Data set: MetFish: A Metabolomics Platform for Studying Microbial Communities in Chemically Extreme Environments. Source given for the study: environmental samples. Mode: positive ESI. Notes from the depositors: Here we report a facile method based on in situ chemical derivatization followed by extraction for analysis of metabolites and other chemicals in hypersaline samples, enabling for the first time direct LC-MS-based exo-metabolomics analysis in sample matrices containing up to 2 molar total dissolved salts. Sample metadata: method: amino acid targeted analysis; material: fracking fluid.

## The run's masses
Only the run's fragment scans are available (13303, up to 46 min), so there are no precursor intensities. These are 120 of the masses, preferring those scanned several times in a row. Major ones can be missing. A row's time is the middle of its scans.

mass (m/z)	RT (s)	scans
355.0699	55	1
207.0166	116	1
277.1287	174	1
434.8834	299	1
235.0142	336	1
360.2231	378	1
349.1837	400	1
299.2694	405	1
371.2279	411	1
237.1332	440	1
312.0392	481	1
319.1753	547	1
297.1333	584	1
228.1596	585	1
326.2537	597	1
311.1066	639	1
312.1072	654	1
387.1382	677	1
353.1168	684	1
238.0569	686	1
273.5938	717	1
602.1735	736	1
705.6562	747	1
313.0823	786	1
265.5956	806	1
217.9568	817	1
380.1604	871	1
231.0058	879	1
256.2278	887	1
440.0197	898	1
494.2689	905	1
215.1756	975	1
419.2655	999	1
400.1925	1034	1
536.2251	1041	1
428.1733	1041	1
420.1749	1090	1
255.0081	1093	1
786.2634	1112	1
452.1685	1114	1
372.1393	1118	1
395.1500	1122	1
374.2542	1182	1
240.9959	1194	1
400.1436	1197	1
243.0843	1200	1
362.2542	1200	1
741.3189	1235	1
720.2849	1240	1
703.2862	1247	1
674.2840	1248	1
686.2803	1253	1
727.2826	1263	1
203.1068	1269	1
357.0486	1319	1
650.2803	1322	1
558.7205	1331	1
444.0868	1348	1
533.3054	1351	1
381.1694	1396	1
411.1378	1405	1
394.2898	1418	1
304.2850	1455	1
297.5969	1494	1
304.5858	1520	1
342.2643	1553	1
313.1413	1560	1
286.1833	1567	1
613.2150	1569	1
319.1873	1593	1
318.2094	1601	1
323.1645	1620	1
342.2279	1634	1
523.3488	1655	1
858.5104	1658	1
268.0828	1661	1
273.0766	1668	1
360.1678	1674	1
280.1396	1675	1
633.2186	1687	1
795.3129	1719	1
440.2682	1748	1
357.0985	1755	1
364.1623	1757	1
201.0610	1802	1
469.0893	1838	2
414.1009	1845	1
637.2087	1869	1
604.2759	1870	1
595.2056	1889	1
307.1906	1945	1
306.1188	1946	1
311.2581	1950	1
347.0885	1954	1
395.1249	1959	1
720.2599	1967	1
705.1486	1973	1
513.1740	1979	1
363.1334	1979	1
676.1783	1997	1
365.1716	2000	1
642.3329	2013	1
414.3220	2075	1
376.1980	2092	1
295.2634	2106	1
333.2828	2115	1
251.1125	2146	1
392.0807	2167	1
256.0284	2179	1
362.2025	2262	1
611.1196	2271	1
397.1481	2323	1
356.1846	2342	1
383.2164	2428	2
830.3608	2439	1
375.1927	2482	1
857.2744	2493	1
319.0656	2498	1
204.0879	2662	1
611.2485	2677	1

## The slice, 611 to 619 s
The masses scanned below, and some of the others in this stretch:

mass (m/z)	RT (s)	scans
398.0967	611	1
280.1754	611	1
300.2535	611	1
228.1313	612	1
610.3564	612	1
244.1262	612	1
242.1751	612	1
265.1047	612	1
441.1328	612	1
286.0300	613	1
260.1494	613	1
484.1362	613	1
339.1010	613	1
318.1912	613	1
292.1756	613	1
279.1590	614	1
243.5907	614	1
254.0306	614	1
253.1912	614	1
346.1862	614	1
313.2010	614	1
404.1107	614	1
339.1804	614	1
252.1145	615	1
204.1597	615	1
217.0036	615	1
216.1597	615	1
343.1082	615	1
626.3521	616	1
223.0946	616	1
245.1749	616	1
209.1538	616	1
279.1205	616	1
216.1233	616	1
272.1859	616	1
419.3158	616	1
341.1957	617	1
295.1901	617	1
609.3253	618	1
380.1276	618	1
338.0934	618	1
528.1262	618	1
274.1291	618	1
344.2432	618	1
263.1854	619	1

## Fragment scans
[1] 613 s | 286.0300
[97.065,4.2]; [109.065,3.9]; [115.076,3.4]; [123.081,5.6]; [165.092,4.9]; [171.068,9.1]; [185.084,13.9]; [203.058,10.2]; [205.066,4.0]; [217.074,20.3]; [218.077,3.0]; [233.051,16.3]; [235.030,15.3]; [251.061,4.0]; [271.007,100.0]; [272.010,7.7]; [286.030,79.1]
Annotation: Formula candidates: C12H13ClNO3S+ 0.19. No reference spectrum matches.

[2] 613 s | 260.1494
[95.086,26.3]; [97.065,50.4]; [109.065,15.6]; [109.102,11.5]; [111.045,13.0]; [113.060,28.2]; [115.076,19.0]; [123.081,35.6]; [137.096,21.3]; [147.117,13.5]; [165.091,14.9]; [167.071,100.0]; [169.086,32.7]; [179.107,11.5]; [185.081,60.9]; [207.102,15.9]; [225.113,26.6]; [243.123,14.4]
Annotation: Composition C12H22NO5+; not identified further.
Peaks: 243.123: C12H19O5+; 225.113: C12H17O4+; 207.102: C12H15O3+; 185.081: C9H13O4+; 179.107: C11H15O2+; 169.086: C9H13O3+; 167.071: C9H11O3+; 165.091: C10H13O2+; 147.117: C11H15+; 137.096: C9H13O+; 123.081: C8H11O+; 115.076: C6H11O2+; 113.060: C6H9O2+; 111.045: C6H7O2+; 109.102: C8H13+; 109.065: C7H9O+; 97.065: C6H9O+; 95.086: C7H11+

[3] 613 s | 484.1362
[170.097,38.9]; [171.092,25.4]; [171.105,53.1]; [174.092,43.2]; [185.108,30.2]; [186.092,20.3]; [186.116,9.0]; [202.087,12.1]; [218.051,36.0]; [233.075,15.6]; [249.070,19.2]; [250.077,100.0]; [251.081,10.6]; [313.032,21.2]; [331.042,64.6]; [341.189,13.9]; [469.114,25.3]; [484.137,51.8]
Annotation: Tentatively CN(C)c1cccc2c(S(=O)(=O)NS(=O)(=O)c3cccc4c(N(C)C)cccc34)cccc12 (C24H25N3O4S2, [M+H]+).
Peaks: 484.137: C24H26N3O4S2+ (precursor); 469.114: C23H23N3O4S2+•; 313.032: C12H13N2O4S2+; 250.077: C12H14N2O2S+•; 249.070: C12H13N2O2S+; 233.075: C12H13N2OS+; 218.051: C11H10N2OS+•; 202.087: C12H12NO2+; 186.092: C12H12NO+; 185.108: C12H13N2+
Candidates for C24H25N3O4S2 [M+H]+, with the chance of each: CN(C)c1cccc2c(S(=O)(=O)NS(=O)(=O)c3cccc4c(N(C)C)cccc34)cccc12 0.56; something else 0.44

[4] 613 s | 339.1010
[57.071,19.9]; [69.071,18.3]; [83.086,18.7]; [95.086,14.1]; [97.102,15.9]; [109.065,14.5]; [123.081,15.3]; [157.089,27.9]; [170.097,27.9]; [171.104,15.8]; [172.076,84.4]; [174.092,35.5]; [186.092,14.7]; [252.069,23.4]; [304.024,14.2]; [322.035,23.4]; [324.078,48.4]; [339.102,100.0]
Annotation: C15H19N2O5S+; most likely C15H18N2O5S as [M+H]+. No structure assigned. A better scan would help confirm this.
Peaks: 339.102: C15H19N2O5S+ (precursor); 324.078: C14H16N2O5S+•; 252.069: C12H14NO3S+; 186.092: C12H12NO+; 172.076: C11H10NO+; 157.089: C11H11N+•; 123.081: C8H11O+; 109.065: C7H9O+; 97.102: C7H13+; 95.086: C7H11+; 83.086: C6H11+; 69.071: C5H9+; 57.071: C4H9+
Candidates for C15H18N2O5S [M+H]+, with the chance of each: CN(C)c1cccc2c(S(=O)(=O)NC(CO)C(=O)O)cccc12 0.44; something else 0.56

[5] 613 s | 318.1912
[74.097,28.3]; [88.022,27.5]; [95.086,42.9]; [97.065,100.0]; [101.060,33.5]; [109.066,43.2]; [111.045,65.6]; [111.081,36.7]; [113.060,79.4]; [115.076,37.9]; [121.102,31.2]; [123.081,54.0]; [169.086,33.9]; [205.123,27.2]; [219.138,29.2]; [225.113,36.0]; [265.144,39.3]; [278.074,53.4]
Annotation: Composition C15H28NO6+; not identified further.
Peaks: 265.144: C15H21O4+; 225.113: C12H17O4+; 219.138: C14H19O2+; 205.123: C13H17O2+; 169.086: C9H13O3+; 123.081: C8H11O+; 121.102: C9H13+; 115.076: C6H11O2+; 113.060: C6H9O2+; 111.081: C7H11O+; 111.045: C6H7O2+; 109.066: C7H9O+; 101.060: C5H9O2+; 97.065: C6H9O+; 95.086: C7H11+

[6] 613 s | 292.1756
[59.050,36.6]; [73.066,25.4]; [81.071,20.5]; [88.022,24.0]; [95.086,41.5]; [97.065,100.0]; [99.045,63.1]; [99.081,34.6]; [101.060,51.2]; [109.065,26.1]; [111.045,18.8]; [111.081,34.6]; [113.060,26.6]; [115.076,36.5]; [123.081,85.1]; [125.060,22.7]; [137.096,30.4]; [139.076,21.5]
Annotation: C13H26NO6+; most likely C13H22O6 as [M+NH4]+. No structure assigned.
Peaks: 139.076: C8H11O2+; 137.096: C9H13O+; 125.060: C7H9O2+; 123.081: C8H11O+; 115.076: C6H11O2+; 113.060: C6H9O2+; 111.081: C7H11O+; 111.045: C6H7O2+; 109.065: C7H9O+; 101.060: C5H9O2+; 99.081: C6H11O+; 99.045: C5H7O2+; 97.065: C6H9O+; 95.086: C7H11+; 81.071: C6H9+; 73.066: C4H9O+; 59.050: C3H7O+

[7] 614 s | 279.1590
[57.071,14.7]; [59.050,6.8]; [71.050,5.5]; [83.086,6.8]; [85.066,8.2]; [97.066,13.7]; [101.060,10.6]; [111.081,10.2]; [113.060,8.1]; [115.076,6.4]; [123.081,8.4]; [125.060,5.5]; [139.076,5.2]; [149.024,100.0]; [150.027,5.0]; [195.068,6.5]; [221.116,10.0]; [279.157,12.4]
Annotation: C16H23O4+; most likely C16H22O4 as [M+H]+. No structure assigned. Class: Benzene and substituted derivatives.
Peaks: 279.157: C16H23O4+ (precursor); 149.024: C8H5O3+; 139.076: C8H11O2+; 125.060: C7H9O2+; 123.081: C8H11O+; 115.076: C6H11O2+; 113.060: C6H9O2+; 111.081: C7H11O+; 101.060: C5H9O2+; 97.066: C6H9O+; 85.066: C5H9O+; 83.086: C6H11+; 71.050: C4H7O+; 59.050: C3H7O+; 57.071: C4H9+
Candidates for C16H22O4 [M+H]+, with the chance of each: Dibutyl phthalate, CCCCOC(=O)c1ccccc1C(=O)OCCCC 0.29; Diisobutyl phthalate, CC(C)COC(=O)c1ccccc1C(=O)OCC(C)C 0.06; Butyl isobutyl phthalate, CCCCOC(=O)c1ccccc1C(=O)OCC(C)C 0.05; Di-tert-butyl phthalate, CC(C)(C)OC(=O)c1ccccc1C(=O)OC(C)(C)C 0.04; something else 0.56

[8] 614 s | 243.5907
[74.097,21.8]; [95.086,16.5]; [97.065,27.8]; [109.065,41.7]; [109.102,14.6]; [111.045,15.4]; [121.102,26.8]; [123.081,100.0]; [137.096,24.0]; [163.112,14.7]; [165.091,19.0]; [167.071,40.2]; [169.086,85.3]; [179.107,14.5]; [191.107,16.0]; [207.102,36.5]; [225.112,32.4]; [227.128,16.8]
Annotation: No confident formula. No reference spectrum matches.

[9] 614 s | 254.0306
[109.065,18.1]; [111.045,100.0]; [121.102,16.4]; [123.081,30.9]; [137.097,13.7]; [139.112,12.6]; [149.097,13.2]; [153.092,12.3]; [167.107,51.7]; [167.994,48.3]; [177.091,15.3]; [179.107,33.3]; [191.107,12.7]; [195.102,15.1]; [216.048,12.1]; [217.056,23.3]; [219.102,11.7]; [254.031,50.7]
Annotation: Ion formula probably C11H12NO2S2+.

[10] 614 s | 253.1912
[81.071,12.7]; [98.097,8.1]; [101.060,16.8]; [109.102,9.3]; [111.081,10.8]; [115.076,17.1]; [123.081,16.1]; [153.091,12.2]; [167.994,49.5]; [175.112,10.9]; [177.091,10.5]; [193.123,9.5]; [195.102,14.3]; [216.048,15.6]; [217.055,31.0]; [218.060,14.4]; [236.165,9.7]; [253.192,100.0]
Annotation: Ion formula probably C14H25N2O2+. This spectrum alone may not be enough to confirm it.
Peaks: 253.192: C14H25N2O2+ (precursor); 236.165: C14H22NO2+; 193.123: C12H17O2+; 175.112: C12H15O+; 153.091: C9H13O2+; 123.081: C8H11O+; 115.076: C6H11O2+; 111.081: C7H11O+; 109.102: C8H13+; 101.060: C5H9O2+; 98.097: C6H12N+; 81.071: C6H9+

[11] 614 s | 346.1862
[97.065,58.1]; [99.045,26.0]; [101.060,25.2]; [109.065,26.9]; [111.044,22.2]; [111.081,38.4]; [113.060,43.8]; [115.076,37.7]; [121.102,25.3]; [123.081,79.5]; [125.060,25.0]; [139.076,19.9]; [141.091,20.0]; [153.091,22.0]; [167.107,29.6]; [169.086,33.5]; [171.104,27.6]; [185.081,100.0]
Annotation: C16H28NO7+; most likely C16H24O7 as [M+NH4]+. No structure assigned.
Peaks: 185.081: C9H13O4+; 169.086: C9H13O3+; 167.107: C10H15O2+; 153.091: C9H13O2+; 141.091: C8H13O2+; 139.076: C8H11O2+; 125.060: C7H9O2+; 123.081: C8H11O+; 121.102: C9H13+; 115.076: C6H11O2+; 113.060: C6H9O2+; 111.081: C7H11O+; 111.044: C6H7O2+; 109.065: C7H9O+; 101.060: C5H9O2+; 99.045: C5H7O2+; 97.065: C6H9O+

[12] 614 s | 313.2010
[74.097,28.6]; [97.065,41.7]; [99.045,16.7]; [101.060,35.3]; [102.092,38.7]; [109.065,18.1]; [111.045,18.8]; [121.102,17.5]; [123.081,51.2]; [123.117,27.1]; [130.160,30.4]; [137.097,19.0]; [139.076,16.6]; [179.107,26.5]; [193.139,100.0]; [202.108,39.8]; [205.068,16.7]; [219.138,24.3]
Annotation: By mass alone: 137.097 C9H13O+, 130.160 C8H20N+, 123.117 C9H15+, 123.081 C8H11O+, 121.102 C9H13+, 111.045 C6H7O2+, 109.065 C7H9O+, 102.092 C5H12NO+, 101.060 C5H9O2+, 99.045 C5H7O2+, 97.065 C6H9O+, 74.097 C4H12N+. No confident formula. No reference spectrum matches.

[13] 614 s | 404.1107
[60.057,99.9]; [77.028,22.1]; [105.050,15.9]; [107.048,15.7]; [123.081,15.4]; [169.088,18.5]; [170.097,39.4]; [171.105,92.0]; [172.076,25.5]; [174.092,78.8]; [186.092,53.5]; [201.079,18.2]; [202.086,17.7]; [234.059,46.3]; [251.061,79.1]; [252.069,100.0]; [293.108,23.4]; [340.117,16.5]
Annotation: Formula candidates: C19H22N3O3S2+ 0.65. Top candidate: [M+H]+ of C19H21N3O3S2. If C19H22N3O3S2+: peaks explained: 252.069 C12H14NO3S+, 234.059 C12H12NO2S+, 202.086 C12H12NO2+, 186.092 C12H12NO+, 172.076 C11H10NO+, 169.088 C9H13O3+, 123.081 C8H11O+. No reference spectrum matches.

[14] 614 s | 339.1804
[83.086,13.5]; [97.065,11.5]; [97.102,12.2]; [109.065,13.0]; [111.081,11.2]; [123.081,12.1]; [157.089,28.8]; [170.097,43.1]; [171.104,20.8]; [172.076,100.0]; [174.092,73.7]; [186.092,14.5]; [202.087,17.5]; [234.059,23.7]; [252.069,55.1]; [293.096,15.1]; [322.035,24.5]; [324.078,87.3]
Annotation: By mass alone: 123.081 C8H11O+, 111.081 C7H11O+, 109.065 C7H9O+, 97.102 C7H13+, 97.065 C6H9O+, 83.086 C6H11+. No confident formula. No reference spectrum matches.

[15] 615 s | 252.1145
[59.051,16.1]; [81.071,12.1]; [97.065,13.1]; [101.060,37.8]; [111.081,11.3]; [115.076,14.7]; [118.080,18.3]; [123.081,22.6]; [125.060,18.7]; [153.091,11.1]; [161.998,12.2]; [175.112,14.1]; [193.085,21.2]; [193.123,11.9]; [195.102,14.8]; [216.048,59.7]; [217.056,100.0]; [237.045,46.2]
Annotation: By mass alone: 123.081 C8H11O+, 111.081 C7H11O+, 97.065 C6H9O+, 81.071 C6H9+. No confident formula. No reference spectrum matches.

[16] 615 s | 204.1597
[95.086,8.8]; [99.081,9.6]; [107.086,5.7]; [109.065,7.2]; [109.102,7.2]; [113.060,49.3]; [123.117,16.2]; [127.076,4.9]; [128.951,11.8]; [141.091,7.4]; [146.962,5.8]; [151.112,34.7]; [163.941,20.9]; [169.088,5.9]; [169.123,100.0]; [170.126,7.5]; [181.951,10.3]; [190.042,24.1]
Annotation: Composition C10H22NO3+; not identified further.
Peaks: 169.123: C10H17O2+; 151.112: C10H15O+; 141.091: C8H13O2+; 127.076: C7H11O2+; 123.117: C9H15+; 109.102: C8H13+; 109.065: C7H9O+; 107.086: C8H11+; 99.081: C6H11O+; 95.086: C7H11+

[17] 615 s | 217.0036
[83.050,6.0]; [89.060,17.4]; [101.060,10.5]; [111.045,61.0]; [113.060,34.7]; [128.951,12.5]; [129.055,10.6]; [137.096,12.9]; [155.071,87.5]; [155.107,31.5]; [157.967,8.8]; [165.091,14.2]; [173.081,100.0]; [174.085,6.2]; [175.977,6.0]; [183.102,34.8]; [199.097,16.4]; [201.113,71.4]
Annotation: No confident formula. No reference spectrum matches.

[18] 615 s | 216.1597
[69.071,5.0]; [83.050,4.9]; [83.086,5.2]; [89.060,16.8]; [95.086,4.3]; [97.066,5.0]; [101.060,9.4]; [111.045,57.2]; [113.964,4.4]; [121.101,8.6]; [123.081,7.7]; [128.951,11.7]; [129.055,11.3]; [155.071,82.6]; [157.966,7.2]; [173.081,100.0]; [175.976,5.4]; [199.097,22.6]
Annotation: C11H22NO3+; most likely C11H18O3 as [M+NH4]+. No structure assigned. Some main peaks are unassigned, so the spectrum may be mixed.

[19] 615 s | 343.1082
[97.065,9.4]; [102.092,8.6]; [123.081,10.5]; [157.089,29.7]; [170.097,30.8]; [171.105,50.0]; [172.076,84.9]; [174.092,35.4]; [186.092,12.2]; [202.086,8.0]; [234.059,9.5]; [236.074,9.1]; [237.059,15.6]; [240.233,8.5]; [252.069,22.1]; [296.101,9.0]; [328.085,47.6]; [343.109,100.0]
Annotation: Likely calcium adduct ion: CaC15H22NO4Na+.

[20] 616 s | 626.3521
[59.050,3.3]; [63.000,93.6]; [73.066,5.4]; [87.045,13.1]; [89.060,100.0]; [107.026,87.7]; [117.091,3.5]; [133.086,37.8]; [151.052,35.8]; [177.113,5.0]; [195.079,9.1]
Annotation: Tentatively OCCOCCOCCOCCOCCOCCOCCOCCOCCOCCOCCOCCOCCCl or a related isomer (C26H53ClO13, [M+NH4]+). Class: Organooxygen compounds.
Peaks: 195.079: C8H16ClO3+; 177.113: C8H17O4+; 151.052: C6H12ClO2+; 133.086: C6H13O3+; 107.026: C4H8ClO+; 89.060: C4H9O2+; 87.045: C4H7O2+; 73.066: C4H9O+; 63.000: C2H4Cl+
Candidates for C26H53ClO13 [M+NH4]+, with the chance of each: OCCOCCOCCOCCOCCOCCOCCOCCOCCOCCOCCOCCOCCCl 0.43; something else 0.57

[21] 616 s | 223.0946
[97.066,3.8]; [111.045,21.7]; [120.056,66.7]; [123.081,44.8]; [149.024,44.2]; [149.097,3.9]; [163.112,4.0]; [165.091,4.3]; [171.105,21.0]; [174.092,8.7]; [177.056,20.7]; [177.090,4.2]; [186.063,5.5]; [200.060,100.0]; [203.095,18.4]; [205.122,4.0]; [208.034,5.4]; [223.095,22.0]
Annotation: Ion formula probably C10H16NaO4+. This spectrum alone may not be enough to confirm it. Some main peaks are unassigned, so the spectrum may be mixed.

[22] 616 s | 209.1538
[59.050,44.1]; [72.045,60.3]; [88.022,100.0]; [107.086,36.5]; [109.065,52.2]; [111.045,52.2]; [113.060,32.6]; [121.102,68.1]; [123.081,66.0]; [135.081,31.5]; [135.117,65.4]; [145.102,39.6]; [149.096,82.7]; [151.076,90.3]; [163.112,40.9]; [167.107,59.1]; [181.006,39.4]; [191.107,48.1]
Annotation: Composition C13H21O2+; not identified further.
Peaks: 167.107: C10H15O2+; 163.112: C11H15O+; 151.076: C9H11O2+; 149.096: C10H13O+; 145.102: C11H13+; 135.117: C10H15+; 135.081: C9H11O+; 123.081: C8H11O+; 121.102: C9H13+; 113.060: C6H9O2+; 111.045: C6H7O2+; 109.065: C7H9O+; 107.086: C8H11+; 59.050: C3H7O+

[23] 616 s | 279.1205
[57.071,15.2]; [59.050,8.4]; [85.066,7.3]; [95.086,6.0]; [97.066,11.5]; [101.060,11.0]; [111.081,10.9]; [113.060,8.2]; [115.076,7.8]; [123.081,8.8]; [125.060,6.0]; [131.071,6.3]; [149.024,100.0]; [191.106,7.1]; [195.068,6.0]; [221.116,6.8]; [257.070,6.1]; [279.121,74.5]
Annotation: Ion formula probably C13H20NaO5+.
Peaks: 279.121: C13H20NaO5+ (precursor); 221.116: C11H18NaO3+; 191.106: C10H16NaO2+; 149.024: C8H5O3+; 131.071: C6H11O3+; 125.060: C7H9O2+; 123.081: C8H11O+; 115.076: C6H11O2+; 113.060: C6H9O2+; 111.081: C7H11O+; 101.060: C5H9O2+; 97.066: C6H9O+; 95.086: C7H11+; 85.066: C5H9O+; 59.050: C3H7O+; 57.071: C4H9+

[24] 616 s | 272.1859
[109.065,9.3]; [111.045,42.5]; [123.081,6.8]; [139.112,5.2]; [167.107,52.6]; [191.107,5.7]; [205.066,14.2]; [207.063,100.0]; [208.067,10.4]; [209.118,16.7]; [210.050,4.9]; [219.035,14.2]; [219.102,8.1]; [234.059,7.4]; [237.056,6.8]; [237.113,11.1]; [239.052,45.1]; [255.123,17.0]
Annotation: Ion formula probably C14H26NO4+. This spectrum alone may not be enough to confirm it.

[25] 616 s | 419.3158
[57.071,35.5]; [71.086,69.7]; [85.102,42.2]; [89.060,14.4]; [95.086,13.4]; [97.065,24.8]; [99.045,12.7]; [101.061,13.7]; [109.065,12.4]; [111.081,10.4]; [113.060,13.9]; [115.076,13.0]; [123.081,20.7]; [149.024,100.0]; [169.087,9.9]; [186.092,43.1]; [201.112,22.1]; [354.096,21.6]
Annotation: C26H43O4+; most likely C26H42O4 as [M+H]+. No structure assigned. Class: Benzene and substituted derivatives.
Peaks: 201.112: C10H17O4+; 169.087: C9H13O3+; 149.024: C8H5O3+; 123.081: C8H11O+; 115.076: C6H11O2+; 113.060: C6H9O2+; 111.081: C7H11O+; 109.065: C7H9O+; 101.061: C5H9O2+; 99.045: C5H7O2+; 97.065: C6H9O+; 95.086: C7H11+; 85.102: C6H13+; 71.086: C5H11+; 57.071: C4H9+
Candidates for C26H42O4 [M+H]+, with the chance of each: Maxacalcitol, C=C1C(=CC=C2CCCC3(C)C2CCC3C(C)OCCC(C)(C)O)CC(O)CC1O 0.06; Diisononyl phthalate, CC(C)CCCCCCOC(=O)c1ccccc1C(=O)OCCCCCCC(C)C 0.05; something else 0.89

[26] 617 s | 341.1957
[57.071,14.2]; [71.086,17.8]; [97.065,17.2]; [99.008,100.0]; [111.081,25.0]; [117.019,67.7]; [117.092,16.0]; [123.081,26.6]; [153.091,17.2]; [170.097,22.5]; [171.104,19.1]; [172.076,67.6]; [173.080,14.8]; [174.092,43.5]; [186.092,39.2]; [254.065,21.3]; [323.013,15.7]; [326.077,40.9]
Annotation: Ion formula probably C18H29O6+.
Peaks: 153.091: C9H13O2+; 123.081: C8H11O+; 117.092: C6H13O2+; 117.019: C4H5O4+; 111.081: C7H11O+; 99.008: C4H3O3+; 97.065: C6H9O+; 71.086: C5H11+; 57.071: C4H9+

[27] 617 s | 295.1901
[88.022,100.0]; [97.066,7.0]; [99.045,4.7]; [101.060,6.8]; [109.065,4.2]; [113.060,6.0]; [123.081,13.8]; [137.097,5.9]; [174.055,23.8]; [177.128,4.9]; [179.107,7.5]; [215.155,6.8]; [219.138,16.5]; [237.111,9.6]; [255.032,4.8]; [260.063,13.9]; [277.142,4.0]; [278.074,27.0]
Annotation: By mass alone: 137.097 C9H13O+, 123.081 C8H11O+, 113.060 C6H9O2+, 101.060 C5H9O2+, 97.066 C6H9O+. No confident formula. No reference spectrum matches.

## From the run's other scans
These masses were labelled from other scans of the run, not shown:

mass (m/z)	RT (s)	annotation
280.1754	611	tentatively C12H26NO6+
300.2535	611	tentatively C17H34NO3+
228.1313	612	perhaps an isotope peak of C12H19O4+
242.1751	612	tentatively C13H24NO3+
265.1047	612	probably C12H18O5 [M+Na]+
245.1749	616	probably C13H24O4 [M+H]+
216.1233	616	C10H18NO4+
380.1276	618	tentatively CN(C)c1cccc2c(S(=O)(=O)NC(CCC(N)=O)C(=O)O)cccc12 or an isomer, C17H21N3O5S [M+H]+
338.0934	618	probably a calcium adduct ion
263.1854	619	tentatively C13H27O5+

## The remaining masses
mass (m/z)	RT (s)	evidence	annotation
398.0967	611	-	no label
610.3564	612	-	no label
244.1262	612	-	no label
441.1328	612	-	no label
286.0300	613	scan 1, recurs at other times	no label (perhaps background, or a peak's tail)
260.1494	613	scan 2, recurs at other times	C12H22NO5+ (perhaps background, or a peak's tail)
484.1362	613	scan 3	tentatively CN(C)c1cccc2c(S(=O)(=O)NS(=O)(=O)c3cccc4c(N(C)C)cccc34)cccc12, C24H25N3O4S2 [M+H]+
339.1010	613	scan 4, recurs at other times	probably C15H18N2O5S [M+H]+ (perhaps background, or a peak's tail)
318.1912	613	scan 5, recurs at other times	C15H28NO6+ (perhaps background, or a peak's tail)
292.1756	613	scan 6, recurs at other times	probably C13H22O6 [M+NH4]+ (perhaps background, or a peak's tail)
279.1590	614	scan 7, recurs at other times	probably C16H22O4 [M+H]+ (perhaps background, or a peak's tail)
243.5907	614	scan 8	no label
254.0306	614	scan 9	tentatively C11H12NO2S2+
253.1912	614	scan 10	tentatively C14H25N2O2+
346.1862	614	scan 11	probably C16H24O7 [M+NH4]+
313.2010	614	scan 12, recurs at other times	no label (perhaps background, or a peak's tail)
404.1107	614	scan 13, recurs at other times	no label (perhaps background, or a peak's tail)
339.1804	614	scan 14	no label
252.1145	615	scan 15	no label
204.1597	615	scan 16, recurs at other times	C10H22NO3+ (perhaps background, or a peak's tail)
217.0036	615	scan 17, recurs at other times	no label (perhaps background, or a peak's tail)
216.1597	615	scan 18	probably C11H18O3 [M+NH4]+ (the spectrum may be mixed)
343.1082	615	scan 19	probably a calcium adduct ion
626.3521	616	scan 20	tentatively OCCOCCOCCOCCOCCOCCOCCOCCOCCOCCOCCOCCOCCCl or an isomer, C26H53ClO13 [M+NH4]+, usually a lab contaminant
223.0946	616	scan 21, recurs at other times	tentatively C10H16NaO4+ (the spectrum may be mixed) (perhaps background, or a peak's tail)
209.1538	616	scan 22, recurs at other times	C13H21O2+ (perhaps background, or a peak's tail)
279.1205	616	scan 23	tentatively C13H20NaO5+
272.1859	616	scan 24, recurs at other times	tentatively C14H26NO4+ (perhaps background, or a peak's tail)
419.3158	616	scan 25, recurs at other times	probably C26H42O4 [M+H]+ (perhaps background, or a peak's tail)
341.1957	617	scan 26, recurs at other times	tentatively C18H29O6+ (perhaps background, or a peak's tail)
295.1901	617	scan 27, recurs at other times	no label (perhaps background, or a peak's tail)
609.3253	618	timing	probably [M+H]+ of the molecule that gives 626.3521 (tentatively OCCOCCOCCOCCOCCOCCOCCOCCOCCOCCOCCOCCOCCCl or an isomer), usually a lab contaminant
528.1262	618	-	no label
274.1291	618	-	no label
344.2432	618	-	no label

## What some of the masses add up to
- At 616 s, 2 masses probably come from one molecule, tentatively OCCOCCOCCOCCOCCOCCOCCOCCOCCOCCOCCOCCOCCCl or an isomer (C26H53ClO13), usually a lab contaminant: 626.3521 [M+NH4]+ and 609.3253 [M+H]+.